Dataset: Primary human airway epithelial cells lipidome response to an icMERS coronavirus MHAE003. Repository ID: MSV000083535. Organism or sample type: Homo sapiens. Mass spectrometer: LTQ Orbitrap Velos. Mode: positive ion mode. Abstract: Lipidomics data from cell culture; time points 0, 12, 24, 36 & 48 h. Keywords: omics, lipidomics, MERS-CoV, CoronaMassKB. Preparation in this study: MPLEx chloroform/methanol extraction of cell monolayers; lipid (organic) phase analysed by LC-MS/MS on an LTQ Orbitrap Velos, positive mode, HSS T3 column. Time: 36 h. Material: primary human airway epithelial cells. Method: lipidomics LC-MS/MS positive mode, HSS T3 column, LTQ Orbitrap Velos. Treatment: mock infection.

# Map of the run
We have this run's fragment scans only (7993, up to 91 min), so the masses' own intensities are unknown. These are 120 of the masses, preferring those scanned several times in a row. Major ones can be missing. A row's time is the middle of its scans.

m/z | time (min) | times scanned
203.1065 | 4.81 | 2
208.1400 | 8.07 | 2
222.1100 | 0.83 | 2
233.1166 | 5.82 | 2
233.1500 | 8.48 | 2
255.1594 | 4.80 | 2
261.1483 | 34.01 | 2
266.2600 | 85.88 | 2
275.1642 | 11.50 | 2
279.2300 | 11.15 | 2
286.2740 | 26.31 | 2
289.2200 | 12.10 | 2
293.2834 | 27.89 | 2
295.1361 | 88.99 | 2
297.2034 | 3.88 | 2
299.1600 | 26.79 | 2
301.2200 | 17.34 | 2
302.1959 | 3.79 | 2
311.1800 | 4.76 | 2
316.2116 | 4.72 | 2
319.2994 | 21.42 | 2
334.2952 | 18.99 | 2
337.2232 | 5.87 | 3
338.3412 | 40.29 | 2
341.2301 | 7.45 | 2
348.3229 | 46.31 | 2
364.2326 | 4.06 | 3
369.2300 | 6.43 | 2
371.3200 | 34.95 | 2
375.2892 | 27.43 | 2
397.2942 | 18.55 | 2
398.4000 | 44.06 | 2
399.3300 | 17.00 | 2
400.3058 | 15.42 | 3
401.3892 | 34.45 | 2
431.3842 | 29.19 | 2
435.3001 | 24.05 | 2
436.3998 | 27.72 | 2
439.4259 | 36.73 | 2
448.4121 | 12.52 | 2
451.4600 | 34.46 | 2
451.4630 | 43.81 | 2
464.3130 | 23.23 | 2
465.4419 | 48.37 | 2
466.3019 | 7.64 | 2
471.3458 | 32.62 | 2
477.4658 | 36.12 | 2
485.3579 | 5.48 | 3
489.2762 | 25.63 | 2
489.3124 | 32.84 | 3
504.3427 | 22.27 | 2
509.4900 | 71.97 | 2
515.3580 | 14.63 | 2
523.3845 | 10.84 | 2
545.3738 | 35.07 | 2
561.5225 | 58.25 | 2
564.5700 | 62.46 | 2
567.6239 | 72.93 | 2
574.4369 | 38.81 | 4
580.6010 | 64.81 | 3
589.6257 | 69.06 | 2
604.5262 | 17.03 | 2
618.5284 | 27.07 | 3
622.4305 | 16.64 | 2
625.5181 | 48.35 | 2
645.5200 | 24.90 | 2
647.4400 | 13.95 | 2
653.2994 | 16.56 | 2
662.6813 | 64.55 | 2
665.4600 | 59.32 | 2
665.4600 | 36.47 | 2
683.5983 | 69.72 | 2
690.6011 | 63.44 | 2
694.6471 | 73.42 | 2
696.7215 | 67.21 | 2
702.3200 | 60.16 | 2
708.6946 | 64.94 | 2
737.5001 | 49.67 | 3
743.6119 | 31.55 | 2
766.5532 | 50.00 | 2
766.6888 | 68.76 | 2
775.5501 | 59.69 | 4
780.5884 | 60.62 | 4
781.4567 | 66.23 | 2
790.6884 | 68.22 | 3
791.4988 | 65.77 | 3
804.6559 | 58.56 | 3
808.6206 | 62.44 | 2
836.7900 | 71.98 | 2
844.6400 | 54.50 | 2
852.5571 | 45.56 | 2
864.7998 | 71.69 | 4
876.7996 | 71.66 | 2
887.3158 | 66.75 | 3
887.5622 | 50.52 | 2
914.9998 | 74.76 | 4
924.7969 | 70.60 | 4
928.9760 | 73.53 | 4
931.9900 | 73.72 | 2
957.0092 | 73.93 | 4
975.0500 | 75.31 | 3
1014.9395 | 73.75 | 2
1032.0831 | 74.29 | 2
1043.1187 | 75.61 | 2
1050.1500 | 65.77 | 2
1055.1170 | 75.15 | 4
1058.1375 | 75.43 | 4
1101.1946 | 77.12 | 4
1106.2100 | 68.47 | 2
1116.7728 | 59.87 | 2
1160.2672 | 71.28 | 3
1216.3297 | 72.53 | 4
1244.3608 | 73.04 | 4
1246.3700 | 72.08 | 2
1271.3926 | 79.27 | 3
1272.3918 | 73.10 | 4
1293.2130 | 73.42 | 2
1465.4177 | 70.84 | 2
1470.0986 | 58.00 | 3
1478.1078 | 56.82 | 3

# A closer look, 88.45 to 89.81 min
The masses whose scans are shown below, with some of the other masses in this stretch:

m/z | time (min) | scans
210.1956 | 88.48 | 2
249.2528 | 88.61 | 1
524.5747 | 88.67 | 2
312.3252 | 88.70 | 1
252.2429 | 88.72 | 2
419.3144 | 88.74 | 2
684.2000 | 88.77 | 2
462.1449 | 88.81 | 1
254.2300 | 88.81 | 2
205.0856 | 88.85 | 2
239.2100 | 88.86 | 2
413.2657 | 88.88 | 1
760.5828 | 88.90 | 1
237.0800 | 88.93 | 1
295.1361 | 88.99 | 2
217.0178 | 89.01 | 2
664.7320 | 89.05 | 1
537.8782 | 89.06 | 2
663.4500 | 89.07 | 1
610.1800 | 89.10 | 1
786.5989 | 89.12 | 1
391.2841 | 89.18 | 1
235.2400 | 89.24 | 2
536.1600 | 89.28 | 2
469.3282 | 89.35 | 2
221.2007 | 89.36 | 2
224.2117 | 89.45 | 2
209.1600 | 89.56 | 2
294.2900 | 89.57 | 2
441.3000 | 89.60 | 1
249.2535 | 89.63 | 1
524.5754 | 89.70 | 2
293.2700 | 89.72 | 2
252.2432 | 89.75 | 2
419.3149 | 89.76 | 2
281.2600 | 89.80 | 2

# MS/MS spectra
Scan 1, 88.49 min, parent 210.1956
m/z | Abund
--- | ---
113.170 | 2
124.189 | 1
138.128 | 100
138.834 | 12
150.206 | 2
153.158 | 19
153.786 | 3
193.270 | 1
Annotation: Ion C12H24N3+, likely [M+H]+ of C12H23N3; structure open. Estimated probability 0.84.
Peak assignments: 138.128 = C9H16N+ (C3H8N2 lost)

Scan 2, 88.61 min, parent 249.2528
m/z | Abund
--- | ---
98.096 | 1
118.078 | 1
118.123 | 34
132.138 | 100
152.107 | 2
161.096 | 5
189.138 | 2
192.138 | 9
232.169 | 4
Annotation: Fragments with one fitting formula: 132.138 C7H18NO+, 118.123 C6H16NO+.

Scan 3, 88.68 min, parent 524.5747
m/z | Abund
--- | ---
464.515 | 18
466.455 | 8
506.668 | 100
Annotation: Ion formula probably C35H74NO+.

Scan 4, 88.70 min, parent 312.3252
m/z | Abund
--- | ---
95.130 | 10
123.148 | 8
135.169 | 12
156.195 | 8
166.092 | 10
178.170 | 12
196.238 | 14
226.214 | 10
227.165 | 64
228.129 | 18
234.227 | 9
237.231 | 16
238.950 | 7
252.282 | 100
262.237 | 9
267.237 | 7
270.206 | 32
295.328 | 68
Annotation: Ion formula probably C20H42NO+. Some main peaks are unassigned, so the spectrum may be mixed.

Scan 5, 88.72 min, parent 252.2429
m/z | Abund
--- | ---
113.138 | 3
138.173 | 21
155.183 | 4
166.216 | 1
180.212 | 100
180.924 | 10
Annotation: Composition C15H30N3+; not identified further. This scan alone may not settle the call. Some main peaks are unassigned, so the spectrum may be mixed.

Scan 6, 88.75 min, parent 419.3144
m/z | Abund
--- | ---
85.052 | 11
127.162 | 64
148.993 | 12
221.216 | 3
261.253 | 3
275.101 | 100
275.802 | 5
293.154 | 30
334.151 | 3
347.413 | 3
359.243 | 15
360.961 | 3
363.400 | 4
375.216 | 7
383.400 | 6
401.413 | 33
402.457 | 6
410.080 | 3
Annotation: Ion formula probably C26H43O4+. This scan alone may not settle the call. Some main peaks are unassigned, so the spectrum may be mixed.

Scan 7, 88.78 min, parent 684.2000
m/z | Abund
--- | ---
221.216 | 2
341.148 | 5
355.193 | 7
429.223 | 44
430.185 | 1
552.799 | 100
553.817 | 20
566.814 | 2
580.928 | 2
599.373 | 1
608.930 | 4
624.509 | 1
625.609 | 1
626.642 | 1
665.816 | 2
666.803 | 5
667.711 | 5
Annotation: Reads as siloxane background ion. This scan alone may not settle the call. Estimated probability 0.93.

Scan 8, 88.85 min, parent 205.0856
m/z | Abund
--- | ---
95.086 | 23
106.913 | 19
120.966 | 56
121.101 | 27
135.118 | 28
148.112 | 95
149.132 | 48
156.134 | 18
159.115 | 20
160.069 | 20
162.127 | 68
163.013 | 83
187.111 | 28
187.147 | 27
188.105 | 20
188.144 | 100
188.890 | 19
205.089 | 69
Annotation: Fragments with one fitting formula: 95.086 C7H11+.

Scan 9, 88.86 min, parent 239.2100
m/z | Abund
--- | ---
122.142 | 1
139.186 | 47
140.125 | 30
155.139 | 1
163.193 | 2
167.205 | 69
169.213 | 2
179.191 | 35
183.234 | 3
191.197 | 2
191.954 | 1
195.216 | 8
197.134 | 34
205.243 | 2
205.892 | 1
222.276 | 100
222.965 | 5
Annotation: Composition C14H27N2O+; not identified further. This scan alone may not settle the call. Some main peaks are unassigned, so the spectrum may be mixed.

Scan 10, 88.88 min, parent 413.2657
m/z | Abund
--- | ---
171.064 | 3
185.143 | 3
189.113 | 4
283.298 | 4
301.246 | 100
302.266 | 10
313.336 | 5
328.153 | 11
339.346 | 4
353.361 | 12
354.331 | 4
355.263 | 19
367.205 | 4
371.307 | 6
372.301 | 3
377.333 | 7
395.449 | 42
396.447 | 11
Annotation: Ion formula probably C24H38NaO4+. Another ion of the same compound would help confirm this.

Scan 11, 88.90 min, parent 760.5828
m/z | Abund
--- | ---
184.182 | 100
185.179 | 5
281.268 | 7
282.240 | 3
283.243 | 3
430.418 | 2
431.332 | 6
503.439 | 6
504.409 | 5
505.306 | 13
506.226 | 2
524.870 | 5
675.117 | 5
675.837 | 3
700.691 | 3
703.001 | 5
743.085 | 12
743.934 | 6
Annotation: Composition C42H83NO8P+; not identified further. This scan alone may not settle the call. Estimated probability 0.93.

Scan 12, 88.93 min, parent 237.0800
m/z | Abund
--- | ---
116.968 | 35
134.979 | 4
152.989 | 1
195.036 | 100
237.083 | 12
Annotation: Reads as inorganic or metal-containing ion. Estimated probability 0.93.

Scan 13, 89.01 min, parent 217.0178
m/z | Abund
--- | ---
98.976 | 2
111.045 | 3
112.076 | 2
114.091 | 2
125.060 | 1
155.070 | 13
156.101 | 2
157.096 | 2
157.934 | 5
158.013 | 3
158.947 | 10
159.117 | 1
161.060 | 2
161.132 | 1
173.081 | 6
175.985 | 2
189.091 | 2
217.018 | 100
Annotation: Unknown.

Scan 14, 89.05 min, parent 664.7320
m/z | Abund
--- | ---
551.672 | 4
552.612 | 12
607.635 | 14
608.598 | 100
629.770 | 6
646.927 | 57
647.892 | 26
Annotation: Reads as inorganic or metal-containing ion. This scan alone may not settle the call. Estimated probability 0.78.

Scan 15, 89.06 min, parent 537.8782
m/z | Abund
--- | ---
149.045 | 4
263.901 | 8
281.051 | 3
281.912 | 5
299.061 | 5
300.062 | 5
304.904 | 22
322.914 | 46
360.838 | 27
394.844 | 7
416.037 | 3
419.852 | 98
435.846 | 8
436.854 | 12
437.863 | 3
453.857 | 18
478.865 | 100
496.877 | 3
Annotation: Reads as inorganic or metal-containing ion. Estimated probability 0.80.

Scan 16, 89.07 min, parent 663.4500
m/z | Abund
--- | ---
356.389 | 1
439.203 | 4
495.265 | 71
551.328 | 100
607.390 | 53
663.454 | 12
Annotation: [M+H]+ of C42H63O4P, probably Tris(2,4-di-tert-butylphenyl)phosphate, CC(C)(C)c1ccc(OP(=O)(Oc2ccc(C(C)(C)C)cc2C(C)(C)C)Oc2ccc(C(C)(C)C)cc2C(C)(C)C)c(C(C)(C)C)c1. Estimated probability 0.80.
Peak assignments: 439.203 = C26H32O4P+; 495.265 = C30H40O4P+ (C12H24 lost); 551.328 = C34H48O4P+ (C8H16 lost); 607.390 = C38H56O4P+ (C4H8 lost); 663.454 = C42H64O4P+ (precursor)
Possible structures for C42H63O4P [M+H]+ (probability): Tris(2,4-di-tert-butylphenyl)phosphate, CC(C)(C)c1ccc(OP(=O)(Oc2ccc(C(C)(C)C)cc2C(C)(C)C)Oc2ccc(C(C)(C)C)cc2C(C)(C)C)c(C(C)(C)C)c1 0.80; tris(3,5-ditert-butylphenyl) phosphate, CC(C)(C)c1cc(OP(=O)(Oc2cc(C(C)(C)C)cc(C(C)(C)C)c2)Oc2cc(C(C)(C)C)cc(C(C)(C)C)c2)cc(C(C)(C)C)c1 0.04; not listed 0.16

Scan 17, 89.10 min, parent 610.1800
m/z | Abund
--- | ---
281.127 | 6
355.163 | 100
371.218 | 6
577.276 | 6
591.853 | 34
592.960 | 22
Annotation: Reads as siloxane background ion. This scan alone may not settle the call. Estimated probability 0.82.

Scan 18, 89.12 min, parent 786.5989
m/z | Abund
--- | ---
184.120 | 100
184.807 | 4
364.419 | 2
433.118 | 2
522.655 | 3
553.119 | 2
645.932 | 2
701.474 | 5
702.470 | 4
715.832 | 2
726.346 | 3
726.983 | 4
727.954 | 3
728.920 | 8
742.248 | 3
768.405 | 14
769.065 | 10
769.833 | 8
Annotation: Ion formula probably C44H85NO8P+. Some main peaks are unassigned, so the spectrum may be mixed.

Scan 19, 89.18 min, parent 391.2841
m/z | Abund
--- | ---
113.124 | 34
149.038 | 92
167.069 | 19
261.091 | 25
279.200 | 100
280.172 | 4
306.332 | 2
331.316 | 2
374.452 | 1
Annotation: Ion formula probably C24H39O4+. This scan alone may not settle the call. Some main peaks are unassigned, so the spectrum may be mixed.

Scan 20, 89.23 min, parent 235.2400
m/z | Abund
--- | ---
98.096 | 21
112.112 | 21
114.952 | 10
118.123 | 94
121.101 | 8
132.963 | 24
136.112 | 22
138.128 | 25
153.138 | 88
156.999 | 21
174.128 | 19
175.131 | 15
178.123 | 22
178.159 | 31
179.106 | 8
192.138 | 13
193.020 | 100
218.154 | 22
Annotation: The ion at 118.123 would be the monomer if this is a proton-bound dimer.

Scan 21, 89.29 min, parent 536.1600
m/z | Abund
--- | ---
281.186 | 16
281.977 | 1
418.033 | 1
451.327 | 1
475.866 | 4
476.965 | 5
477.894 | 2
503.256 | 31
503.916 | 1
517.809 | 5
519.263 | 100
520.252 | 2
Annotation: Reads as siloxane background ion. This scan alone may not settle the call. Estimated probability 0.93.

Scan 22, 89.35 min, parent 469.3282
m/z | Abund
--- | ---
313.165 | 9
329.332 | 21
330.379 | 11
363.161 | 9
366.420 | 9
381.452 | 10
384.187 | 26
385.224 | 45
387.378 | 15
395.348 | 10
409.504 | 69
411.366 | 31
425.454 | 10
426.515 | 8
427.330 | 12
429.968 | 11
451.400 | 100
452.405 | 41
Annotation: Ion formula probably C28H46NaO4+. This scan alone may not settle the call.

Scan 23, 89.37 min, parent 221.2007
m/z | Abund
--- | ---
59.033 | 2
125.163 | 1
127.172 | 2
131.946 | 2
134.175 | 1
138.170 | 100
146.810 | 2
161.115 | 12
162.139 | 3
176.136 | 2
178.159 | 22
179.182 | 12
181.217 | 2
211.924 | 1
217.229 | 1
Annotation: Ion formula probably C14H25N2+. Another ion of the same compound would help confirm this. Some main peaks are unassigned, so the spectrum may be mixed.

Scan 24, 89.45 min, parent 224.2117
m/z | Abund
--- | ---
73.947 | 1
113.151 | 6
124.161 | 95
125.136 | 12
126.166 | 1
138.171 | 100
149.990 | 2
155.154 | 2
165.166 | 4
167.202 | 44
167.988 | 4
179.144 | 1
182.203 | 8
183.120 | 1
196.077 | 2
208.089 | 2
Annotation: Composition C13H26N3+; not identified further. This scan alone may not settle the call. Some main peaks are unassigned, so the spectrum may be mixed.

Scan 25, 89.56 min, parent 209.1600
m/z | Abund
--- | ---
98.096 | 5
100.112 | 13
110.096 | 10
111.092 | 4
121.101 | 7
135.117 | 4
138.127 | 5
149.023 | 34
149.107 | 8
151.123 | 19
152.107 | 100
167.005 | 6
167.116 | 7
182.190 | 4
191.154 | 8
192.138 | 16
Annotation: Not annotated.

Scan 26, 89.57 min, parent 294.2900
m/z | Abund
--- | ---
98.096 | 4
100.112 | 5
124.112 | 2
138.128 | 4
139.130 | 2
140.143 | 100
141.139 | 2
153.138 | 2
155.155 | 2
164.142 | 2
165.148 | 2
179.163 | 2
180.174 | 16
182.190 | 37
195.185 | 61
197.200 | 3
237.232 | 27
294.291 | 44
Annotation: Ion C18H36N3+, likely [M+H]+ of C18H35N3; structure open. Estimated probability 0.87.
Peak assignments: 98.096 = C6H12N+ (C12H24N2 lost); 100.112 = C6H14N+ (C12H22N2 lost); 140.143 = C9H18N+ (C9H18N2 lost); 180.174 = C12H22N+ (C6H14N2 lost); 182.190 = C12H24N+ (C6H12N2 lost); 195.185 = C12H23N2+ (C6H13N lost); 237.232 = C15H29N2+ (C3H7N lost); 294.291 = C18H36N3+ (precursor)

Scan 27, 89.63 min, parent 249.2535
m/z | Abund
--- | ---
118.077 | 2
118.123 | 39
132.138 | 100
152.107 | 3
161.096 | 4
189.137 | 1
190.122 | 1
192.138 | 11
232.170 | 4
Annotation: Fragments with one fitting formula: 132.138 C7H18NO+, 118.123 C6H16NO+.

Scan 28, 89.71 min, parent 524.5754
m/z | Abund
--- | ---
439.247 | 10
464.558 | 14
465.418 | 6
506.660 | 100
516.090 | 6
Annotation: Ion formula probably C35H74NO+.

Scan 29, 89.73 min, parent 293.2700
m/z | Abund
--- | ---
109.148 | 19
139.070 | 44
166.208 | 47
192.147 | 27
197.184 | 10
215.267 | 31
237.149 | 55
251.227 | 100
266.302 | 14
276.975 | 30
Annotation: Composition C17H33N4+; not identified further. This scan alone may not settle the call.

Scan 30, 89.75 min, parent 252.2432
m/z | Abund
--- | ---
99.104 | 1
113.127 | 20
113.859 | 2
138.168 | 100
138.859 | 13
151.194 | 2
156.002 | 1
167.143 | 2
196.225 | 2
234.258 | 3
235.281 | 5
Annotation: Composition C15H30N3+; not identified further. This scan alone may not settle the call. Some main peaks are unassigned, so the spectrum may be mixed.

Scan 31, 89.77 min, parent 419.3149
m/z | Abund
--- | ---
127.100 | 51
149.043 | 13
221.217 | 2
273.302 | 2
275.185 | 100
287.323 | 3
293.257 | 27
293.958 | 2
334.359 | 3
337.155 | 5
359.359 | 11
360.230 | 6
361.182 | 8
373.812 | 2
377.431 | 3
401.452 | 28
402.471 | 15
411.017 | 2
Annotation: Ion formula probably C26H43O4+. This scan alone may not settle the call. Some main peaks are unassigned, so the spectrum may be mixed.

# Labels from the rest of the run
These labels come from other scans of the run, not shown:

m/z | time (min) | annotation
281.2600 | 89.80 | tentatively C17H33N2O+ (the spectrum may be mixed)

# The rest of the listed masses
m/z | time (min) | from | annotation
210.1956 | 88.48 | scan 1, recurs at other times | probably C12H23N3 [M+H]+ (perhaps background, or a peak's tail)
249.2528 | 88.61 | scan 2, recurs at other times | unlabelled (perhaps background, or a peak's tail)
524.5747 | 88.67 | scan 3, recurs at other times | tentatively C35H74NO+ (perhaps background, or a peak's tail)
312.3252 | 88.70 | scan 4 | tentatively C20H42NO+ (the spectrum may be mixed)
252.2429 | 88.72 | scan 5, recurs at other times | probably C15H30N3+ (the spectrum may be mixed) (perhaps background, or a peak's tail)
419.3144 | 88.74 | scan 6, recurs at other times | tentatively C26H43O4+ (the spectrum may be mixed) (perhaps background, or a peak's tail)
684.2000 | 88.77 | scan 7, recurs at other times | probably a siloxane background ion (perhaps background, or a peak's tail)
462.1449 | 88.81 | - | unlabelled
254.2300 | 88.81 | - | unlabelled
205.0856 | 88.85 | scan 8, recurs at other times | unlabelled (perhaps background, or a peak's tail)
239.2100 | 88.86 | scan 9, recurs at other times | probably C14H27N2O+ (the spectrum may be mixed) (perhaps background, or a peak's tail)
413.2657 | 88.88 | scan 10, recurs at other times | tentatively C24H38NaO4+ (perhaps background, or a peak's tail)
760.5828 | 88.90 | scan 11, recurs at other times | probably C42H83NO8P+ (perhaps background, or a peak's tail)
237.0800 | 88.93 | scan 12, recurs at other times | probably an inorganic or metal-containing ion (perhaps background, or a peak's tail)
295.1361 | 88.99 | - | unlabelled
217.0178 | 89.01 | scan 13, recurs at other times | unlabelled (perhaps background, or a peak's tail)
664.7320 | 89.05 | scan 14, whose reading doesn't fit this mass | unlabelled
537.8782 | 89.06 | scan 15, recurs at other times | probably an inorganic or metal-containing ion (perhaps background, or a peak's tail)
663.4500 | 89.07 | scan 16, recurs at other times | likely Tris(2,4-di-tert-butylphenyl)phosphate, C42H63O4P [M+H]+, usually a lab contaminant (perhaps background, or a peak's tail)
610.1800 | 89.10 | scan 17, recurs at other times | probably a siloxane background ion (perhaps background, or a peak's tail)
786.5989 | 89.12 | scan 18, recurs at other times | tentatively C44H85NO8P+ (the spectrum may be mixed) (perhaps background, or a peak's tail)
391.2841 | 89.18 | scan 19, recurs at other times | tentatively C24H39O4+ (the spectrum may be mixed) (perhaps background, or a peak's tail)
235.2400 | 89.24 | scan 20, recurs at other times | unlabelled (perhaps background, or a peak's tail)
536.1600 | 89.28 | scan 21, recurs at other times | probably a siloxane background ion (perhaps background, or a peak's tail)
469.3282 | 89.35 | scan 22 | tentatively C28H46NaO4+
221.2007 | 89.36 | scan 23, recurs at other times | tentatively C14H25N2+ (the spectrum may be mixed) (perhaps background, or a peak's tail)
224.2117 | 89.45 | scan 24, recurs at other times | probably C13H26N3+ (the spectrum may be mixed) (perhaps background, or a peak's tail)
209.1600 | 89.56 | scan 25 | unlabelled
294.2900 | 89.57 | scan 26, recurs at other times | probably C18H35N3 [M+H]+ (perhaps background, or a peak's tail)
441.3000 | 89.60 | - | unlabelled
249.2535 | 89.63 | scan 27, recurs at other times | unlabelled (perhaps background, or a peak's tail)
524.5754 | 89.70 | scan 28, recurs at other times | tentatively C35H74NO+ (perhaps background, or a peak's tail)
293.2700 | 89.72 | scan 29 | probably C17H33N4+
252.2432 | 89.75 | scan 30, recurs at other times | probably C15H30N3+ (the spectrum may be mixed) (perhaps background, or a peak's tail)
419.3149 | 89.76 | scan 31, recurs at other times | tentatively C26H43O4+ (the spectrum may be mixed) (perhaps background, or a peak's tail)